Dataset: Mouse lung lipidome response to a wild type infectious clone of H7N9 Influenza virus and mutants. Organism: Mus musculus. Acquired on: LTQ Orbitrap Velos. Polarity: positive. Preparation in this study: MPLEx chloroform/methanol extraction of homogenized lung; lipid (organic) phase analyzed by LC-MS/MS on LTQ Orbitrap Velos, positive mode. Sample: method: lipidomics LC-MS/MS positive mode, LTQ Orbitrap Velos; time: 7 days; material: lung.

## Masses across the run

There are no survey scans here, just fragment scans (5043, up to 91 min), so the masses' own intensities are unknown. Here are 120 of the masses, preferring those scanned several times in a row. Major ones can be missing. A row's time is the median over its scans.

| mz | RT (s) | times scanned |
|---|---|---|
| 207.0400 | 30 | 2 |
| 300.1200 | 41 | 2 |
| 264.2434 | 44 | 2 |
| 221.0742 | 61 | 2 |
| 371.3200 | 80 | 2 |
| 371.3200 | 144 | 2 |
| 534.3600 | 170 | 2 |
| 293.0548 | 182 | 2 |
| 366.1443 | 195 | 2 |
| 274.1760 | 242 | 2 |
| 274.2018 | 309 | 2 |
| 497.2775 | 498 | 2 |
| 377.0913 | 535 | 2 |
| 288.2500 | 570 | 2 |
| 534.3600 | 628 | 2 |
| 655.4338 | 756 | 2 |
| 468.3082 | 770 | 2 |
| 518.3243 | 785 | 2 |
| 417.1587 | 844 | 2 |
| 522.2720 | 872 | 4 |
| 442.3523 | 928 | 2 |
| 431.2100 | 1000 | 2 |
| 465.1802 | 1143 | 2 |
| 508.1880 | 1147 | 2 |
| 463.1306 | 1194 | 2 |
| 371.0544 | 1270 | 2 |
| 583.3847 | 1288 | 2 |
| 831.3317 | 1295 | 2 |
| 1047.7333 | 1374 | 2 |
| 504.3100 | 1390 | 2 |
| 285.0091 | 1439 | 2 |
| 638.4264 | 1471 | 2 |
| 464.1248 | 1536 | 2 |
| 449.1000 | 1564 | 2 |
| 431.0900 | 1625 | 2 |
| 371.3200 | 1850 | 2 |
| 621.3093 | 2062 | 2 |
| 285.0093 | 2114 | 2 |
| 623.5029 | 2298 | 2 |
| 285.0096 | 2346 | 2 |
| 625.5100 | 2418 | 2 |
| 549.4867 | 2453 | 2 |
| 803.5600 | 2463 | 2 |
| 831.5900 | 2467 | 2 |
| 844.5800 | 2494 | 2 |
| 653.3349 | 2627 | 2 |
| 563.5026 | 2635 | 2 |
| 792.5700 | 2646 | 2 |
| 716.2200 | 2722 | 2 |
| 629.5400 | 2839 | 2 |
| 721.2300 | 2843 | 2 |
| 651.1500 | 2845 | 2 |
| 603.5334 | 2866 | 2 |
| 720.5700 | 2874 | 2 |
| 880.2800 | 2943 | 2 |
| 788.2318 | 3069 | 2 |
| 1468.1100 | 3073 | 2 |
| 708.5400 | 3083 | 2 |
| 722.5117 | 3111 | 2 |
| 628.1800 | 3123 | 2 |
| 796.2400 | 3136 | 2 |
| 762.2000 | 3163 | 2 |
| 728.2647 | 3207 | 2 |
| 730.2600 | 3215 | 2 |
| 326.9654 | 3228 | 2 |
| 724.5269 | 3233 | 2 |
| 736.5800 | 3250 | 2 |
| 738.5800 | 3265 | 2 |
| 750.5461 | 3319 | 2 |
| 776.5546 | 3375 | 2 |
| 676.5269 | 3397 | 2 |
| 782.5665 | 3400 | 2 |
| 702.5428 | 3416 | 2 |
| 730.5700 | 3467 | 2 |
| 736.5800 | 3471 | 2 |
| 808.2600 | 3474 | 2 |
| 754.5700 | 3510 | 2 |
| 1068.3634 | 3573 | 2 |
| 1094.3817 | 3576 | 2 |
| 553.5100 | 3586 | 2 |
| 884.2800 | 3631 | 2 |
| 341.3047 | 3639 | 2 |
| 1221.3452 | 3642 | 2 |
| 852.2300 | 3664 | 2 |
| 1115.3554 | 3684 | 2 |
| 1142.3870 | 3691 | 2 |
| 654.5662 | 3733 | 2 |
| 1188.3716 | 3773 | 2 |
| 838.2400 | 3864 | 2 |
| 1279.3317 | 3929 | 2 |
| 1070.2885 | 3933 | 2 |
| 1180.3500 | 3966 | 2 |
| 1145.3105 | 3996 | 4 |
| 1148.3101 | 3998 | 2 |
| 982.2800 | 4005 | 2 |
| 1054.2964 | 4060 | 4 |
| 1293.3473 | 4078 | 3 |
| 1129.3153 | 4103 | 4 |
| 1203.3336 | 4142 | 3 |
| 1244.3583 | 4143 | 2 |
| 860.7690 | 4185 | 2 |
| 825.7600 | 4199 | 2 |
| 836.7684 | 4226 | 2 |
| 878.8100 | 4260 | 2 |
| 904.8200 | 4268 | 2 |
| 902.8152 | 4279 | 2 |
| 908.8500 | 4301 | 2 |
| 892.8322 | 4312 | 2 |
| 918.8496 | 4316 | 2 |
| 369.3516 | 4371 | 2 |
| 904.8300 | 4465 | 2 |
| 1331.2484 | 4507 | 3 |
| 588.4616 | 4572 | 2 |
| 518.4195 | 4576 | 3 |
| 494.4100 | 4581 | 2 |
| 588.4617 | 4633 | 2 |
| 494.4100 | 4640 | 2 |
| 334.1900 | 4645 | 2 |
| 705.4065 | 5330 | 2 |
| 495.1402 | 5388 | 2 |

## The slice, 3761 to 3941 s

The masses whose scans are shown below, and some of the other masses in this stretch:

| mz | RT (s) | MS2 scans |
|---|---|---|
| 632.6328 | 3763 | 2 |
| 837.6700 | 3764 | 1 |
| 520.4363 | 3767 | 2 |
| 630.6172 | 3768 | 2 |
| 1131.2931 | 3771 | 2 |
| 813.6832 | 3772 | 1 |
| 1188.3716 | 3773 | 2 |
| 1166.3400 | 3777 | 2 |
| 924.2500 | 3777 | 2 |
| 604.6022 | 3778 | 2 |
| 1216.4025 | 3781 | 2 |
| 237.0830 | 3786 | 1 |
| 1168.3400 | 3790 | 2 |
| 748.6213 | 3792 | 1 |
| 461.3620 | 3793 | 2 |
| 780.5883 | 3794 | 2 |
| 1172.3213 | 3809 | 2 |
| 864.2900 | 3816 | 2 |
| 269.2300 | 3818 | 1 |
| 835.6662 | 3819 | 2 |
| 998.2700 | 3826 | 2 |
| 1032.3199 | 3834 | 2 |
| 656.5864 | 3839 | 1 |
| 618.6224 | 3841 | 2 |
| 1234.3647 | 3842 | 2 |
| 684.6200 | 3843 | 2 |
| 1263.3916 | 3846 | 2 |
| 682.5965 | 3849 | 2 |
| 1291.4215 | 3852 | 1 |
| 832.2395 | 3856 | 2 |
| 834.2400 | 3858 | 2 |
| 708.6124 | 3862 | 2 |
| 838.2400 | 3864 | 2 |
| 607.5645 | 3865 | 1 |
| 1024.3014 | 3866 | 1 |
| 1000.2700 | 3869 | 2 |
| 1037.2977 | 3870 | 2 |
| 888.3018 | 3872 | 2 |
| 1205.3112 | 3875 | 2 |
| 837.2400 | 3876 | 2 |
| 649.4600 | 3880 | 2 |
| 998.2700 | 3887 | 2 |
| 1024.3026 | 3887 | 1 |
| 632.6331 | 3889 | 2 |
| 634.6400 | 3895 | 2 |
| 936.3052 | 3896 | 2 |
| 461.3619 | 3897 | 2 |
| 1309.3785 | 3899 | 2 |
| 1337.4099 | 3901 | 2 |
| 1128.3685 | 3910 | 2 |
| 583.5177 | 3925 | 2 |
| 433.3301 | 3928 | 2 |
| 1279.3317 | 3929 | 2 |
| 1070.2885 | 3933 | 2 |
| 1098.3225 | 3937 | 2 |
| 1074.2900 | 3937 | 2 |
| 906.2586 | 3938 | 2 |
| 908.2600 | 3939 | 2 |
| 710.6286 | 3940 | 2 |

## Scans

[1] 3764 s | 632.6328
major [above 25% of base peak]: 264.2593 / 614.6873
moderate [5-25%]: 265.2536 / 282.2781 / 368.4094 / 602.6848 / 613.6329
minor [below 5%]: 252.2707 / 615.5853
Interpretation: The ion is C42H82NO2+. A better scan would help confirm this. Some main peaks are unassigned, so the spectrum may be mixed.

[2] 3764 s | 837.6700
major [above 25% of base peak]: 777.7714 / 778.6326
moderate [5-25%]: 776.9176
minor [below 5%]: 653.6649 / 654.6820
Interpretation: Ion formula probably C47H93N2NaO6P+. What was isolated is the M+2 isotope of that ion.

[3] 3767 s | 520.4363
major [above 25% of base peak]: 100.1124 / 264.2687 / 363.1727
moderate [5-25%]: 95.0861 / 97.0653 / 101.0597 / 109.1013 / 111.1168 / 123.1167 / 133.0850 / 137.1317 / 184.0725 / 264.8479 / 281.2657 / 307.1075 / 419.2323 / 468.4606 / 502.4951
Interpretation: Fragments with one fitting formula: 137.1317 C10H17+, 123.1167 C9H15+, 109.1013 C8H13+, 100.1124 C6H14N+, 95.0861 C7H11+.

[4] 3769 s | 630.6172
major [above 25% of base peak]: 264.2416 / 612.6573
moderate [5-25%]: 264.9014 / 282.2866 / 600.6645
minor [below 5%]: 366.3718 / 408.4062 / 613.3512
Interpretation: The ion is C42H80NO2+. A better scan would help confirm this. Some main peaks are unassigned, so the spectrum may be mixed.

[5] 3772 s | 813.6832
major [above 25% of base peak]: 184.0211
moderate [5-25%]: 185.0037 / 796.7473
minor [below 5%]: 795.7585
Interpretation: Ion formula probably C47H94N2O6P+. A better scan would help confirm this. Some main peaks are unassigned, so the spectrum may be mixed.

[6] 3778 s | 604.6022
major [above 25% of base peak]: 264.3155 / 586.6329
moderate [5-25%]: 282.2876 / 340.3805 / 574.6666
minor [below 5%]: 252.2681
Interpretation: Likely inorganic or metal-containing ion. Confidence 0.80.

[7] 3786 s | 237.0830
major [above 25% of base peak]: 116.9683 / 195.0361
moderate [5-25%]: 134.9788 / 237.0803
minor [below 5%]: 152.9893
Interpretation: Likely inorganic or metal-containing ion. Confidence 0.93.

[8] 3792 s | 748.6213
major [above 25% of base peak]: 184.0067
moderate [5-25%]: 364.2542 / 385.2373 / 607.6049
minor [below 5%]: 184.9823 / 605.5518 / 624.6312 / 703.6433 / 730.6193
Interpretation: Precursor loses C2H8NO4P to 607.6049. Candidate ion formulas, none certain: C42H87NO7P+, score 0.81. Top candidate: [M+H]+ of C42H86NO7P.

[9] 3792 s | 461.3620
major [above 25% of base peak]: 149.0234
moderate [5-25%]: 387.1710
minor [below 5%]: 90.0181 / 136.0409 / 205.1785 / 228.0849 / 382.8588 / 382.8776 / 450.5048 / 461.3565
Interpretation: Ion formula probably C29H49O4+. Confidence 0.61. Class: Benzene and substituted derivatives.
Chance of each structure for C29H48O4 [M+H]+: 1-O-decyl 2-O-undecyl benzene-1,2-dicarboxylate, CCCCCCCCCCCOC(=O)c1ccccc1C(=O)OCCCCCCCCCC, p=0.16; 1-O-decyl 2-O-(9-methyldecyl) benzene-1,2-dicarboxylate, CCCCCCCCCCOC(=O)c1ccccc1C(=O)OCCCCCCCCC(C)C, p=0.05; 1-O-hexadecyl 2-O-(3-methylbutyl) benzene-1,2-dicarboxylate, CCCCCCCCCCCCCCCCOC(=O)c1ccccc1C(=O)OCCC(C)C, p=0.04; CCCCCCCCCCCCCCOC(=O)c1ccccc1C(=O)OC(C)CCC(C)C, p=0.03; 2-O-(8-methylnonyl) 1-O-undecyl benzene-1,2-dicarboxylate, CCCCCCCCCCCOC(=O)c1ccccc1C(=O)OCCCCCCCC(C)C, p=0.03; other, p=0.69

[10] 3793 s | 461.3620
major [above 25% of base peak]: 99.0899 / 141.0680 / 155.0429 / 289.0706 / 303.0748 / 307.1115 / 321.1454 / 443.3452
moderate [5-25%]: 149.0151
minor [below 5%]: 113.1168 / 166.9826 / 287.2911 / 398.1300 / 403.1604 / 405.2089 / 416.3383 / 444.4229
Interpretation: Ion formula probably C29H49O4+. A better scan would help confirm this. Some main peaks are unassigned, so the spectrum may be mixed.

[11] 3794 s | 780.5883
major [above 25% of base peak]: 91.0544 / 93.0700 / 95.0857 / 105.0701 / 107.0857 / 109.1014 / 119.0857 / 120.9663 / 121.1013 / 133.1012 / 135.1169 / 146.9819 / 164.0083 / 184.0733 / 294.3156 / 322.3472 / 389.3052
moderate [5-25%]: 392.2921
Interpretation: Peaks explained: 389.3052 C25H41O3+, 184.0733 C5H15NO4P+, 95.0857 C7H11+. The ion is C45H83NO7P+. Confidence 0.94. Class: Glycerophospholipids.

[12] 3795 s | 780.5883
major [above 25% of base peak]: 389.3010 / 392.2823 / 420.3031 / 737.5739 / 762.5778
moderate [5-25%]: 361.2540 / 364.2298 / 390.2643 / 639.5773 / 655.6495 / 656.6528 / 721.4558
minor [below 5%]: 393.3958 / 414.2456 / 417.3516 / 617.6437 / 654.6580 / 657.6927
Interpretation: Precursor loses H2O to 762.5778. Fragment formulas: 762.5778 C45H81NO6P+, 390.2643 C23H36NO4+, 361.2540 C26H33O+. Ion formula probably C45H83NO7P+. Confidence 0.83. Class: Glycerophospholipids.

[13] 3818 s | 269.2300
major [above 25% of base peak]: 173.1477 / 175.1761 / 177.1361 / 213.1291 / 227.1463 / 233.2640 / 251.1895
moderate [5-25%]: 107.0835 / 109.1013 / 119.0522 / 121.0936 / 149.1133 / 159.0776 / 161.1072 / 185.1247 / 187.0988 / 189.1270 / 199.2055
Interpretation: Fragments with one fitting formula: 109.1013 C8H13+.

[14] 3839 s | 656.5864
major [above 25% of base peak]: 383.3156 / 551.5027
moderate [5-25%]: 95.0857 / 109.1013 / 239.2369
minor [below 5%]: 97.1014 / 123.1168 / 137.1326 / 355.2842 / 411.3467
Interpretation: Fragments with one fitting formula: 109.1013 C8H13+, 95.0857 C7H11+.

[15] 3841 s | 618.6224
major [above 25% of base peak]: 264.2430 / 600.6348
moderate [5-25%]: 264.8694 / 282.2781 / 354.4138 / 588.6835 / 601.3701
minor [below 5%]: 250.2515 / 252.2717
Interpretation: Likely inorganic or metal-containing ion. Confidence 0.80.

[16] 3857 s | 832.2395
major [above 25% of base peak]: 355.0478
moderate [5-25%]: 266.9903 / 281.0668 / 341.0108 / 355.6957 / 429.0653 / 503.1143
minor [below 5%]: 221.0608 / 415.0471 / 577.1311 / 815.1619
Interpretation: Likely siloxane background ion. A better scan would help confirm this. Confidence 0.93.

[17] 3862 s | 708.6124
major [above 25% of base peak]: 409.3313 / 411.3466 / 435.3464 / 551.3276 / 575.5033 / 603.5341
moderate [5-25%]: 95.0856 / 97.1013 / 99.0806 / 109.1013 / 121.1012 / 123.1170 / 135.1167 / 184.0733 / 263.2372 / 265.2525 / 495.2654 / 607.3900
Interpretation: Level 3: TG 40:2 | C43H78O6 | [M+NH4]+.

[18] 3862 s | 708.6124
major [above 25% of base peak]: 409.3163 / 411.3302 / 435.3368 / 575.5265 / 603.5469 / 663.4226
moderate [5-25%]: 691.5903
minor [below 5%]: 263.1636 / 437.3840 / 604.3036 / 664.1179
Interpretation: The ion is C43H82NO6+. A better scan would help confirm this.

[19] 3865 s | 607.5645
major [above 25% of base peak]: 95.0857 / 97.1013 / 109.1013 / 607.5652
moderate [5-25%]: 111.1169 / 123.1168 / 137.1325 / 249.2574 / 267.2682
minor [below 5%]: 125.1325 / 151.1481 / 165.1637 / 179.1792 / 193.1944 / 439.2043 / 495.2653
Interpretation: The ion is C39H75O4+. Confidence 1.00. Class: Glycerolipids.

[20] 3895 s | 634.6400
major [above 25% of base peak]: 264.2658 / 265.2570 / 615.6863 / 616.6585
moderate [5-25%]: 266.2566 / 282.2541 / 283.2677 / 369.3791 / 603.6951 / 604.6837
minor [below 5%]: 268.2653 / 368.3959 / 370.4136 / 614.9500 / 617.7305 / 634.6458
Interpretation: Ion formula probably C42H82NO2+. What was isolated is the M+2 isotope of that ion.

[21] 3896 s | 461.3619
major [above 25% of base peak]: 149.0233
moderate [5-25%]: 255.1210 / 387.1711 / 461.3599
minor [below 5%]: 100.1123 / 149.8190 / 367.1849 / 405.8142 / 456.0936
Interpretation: Ion C29H49O4+, likely [M+H]+ of C29H48O4; structure open. Confidence 0.92. Class: Benzene and substituted derivatives.
Chance of each structure for C29H48O4 [M+H]+: 1-O-decyl 2-O-undecyl benzene-1,2-dicarboxylate, CCCCCCCCCCCOC(=O)c1ccccc1C(=O)OCCCCCCCCCC, p=0.16; 2-henicosoxycarbonylbenzoic acid, CCCCCCCCCCCCCCCCCCCCCOC(=O)c1ccccc1C(=O)O, p=0.10; 2-O-heptan-2-yl 1-O-tetradecyl benzene-1,2-dicarboxylate, CCCCCCCCCCCCCCOC(=O)c1ccccc1C(=O)OC(C)CCCCC, p=0.03; other, p=0.71

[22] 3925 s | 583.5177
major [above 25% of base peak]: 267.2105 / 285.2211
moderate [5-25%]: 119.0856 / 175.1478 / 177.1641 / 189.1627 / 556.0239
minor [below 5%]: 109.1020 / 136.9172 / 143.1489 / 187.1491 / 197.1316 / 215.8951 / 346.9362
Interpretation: Fragments with one fitting formula: 119.0856 C9H11+. Candidate ion formulas, none certain: C38H67N2O2+, score 0.50.

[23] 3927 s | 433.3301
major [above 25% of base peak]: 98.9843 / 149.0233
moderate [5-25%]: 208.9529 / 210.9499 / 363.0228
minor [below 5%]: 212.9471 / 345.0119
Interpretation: Ion formula probably C27H45O4+. Some main peaks are unassigned, so the spectrum may be mixed.

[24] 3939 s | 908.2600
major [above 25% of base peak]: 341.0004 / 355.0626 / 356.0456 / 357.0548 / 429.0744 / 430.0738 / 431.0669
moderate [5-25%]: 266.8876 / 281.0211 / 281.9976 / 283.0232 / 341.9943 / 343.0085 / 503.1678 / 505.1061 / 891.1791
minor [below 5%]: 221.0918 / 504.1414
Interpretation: Likely siloxane background ion. A better scan would help confirm this. Confidence 0.93.

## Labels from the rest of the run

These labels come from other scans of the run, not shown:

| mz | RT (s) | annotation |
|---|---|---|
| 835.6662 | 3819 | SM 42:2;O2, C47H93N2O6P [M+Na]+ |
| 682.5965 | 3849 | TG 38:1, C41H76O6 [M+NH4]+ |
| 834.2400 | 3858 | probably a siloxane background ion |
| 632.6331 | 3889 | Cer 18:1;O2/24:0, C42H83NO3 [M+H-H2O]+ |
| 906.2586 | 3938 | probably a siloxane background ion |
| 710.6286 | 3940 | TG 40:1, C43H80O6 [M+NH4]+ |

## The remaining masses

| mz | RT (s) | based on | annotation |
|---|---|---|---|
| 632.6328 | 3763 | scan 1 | probably C42H82NO2+ (the spectrum may be mixed) |
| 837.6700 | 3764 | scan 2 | perhaps an isotope peak of C47H93N2NaO6P+ |
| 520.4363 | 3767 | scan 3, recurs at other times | no label (perhaps background, or a peak's tail) |
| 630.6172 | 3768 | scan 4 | probably C42H80NO2+ (the spectrum may be mixed) |
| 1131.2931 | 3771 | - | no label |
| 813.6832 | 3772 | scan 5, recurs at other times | tentatively C47H94N2O6P+ (the spectrum may be mixed) (perhaps background, or a peak's tail) |
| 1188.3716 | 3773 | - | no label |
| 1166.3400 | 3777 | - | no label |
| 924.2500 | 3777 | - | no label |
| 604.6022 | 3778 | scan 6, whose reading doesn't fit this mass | no label |
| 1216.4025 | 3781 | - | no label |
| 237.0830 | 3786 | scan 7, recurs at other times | probably an inorganic or metal-containing ion (perhaps background, or a peak's tail) |
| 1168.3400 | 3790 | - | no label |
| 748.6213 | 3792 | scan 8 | no label |
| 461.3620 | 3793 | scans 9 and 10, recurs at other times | tentatively C29H49O4+ (perhaps background, or a peak's tail) |
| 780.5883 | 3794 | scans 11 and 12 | C45H83NO7P+ |
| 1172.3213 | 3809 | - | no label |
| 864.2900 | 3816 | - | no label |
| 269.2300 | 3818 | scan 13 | no label |
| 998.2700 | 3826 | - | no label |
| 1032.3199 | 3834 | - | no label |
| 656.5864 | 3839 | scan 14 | no label |
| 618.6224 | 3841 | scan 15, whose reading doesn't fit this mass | no label |
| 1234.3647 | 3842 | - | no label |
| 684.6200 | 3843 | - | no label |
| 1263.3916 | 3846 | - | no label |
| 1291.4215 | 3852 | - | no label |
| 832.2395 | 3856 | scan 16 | probably a siloxane background ion |
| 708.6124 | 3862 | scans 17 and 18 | TG 40:2, C43H78O6 [M+NH4]+ |
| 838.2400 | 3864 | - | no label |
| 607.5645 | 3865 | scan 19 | C39H75O4+ |
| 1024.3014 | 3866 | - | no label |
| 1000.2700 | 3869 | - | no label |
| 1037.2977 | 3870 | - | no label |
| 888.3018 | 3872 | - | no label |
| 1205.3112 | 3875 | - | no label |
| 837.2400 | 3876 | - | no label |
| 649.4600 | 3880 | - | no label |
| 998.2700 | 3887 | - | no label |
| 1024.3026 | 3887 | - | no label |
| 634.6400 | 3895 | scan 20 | perhaps an isotope peak of C42H82NO2+ |
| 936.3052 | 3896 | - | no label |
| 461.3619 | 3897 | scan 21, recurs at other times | probably C29H48O4 [M+H]+ (perhaps background, or a peak's tail) |
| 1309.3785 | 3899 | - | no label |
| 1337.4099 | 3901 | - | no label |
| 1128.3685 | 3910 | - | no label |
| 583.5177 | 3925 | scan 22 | no label |
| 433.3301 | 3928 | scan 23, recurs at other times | tentatively C27H45O4+ (the spectrum may be mixed) (perhaps background, or a peak's tail) |
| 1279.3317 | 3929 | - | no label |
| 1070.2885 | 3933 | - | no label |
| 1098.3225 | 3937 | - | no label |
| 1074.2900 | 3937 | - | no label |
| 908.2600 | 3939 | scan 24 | probably a siloxane background ion |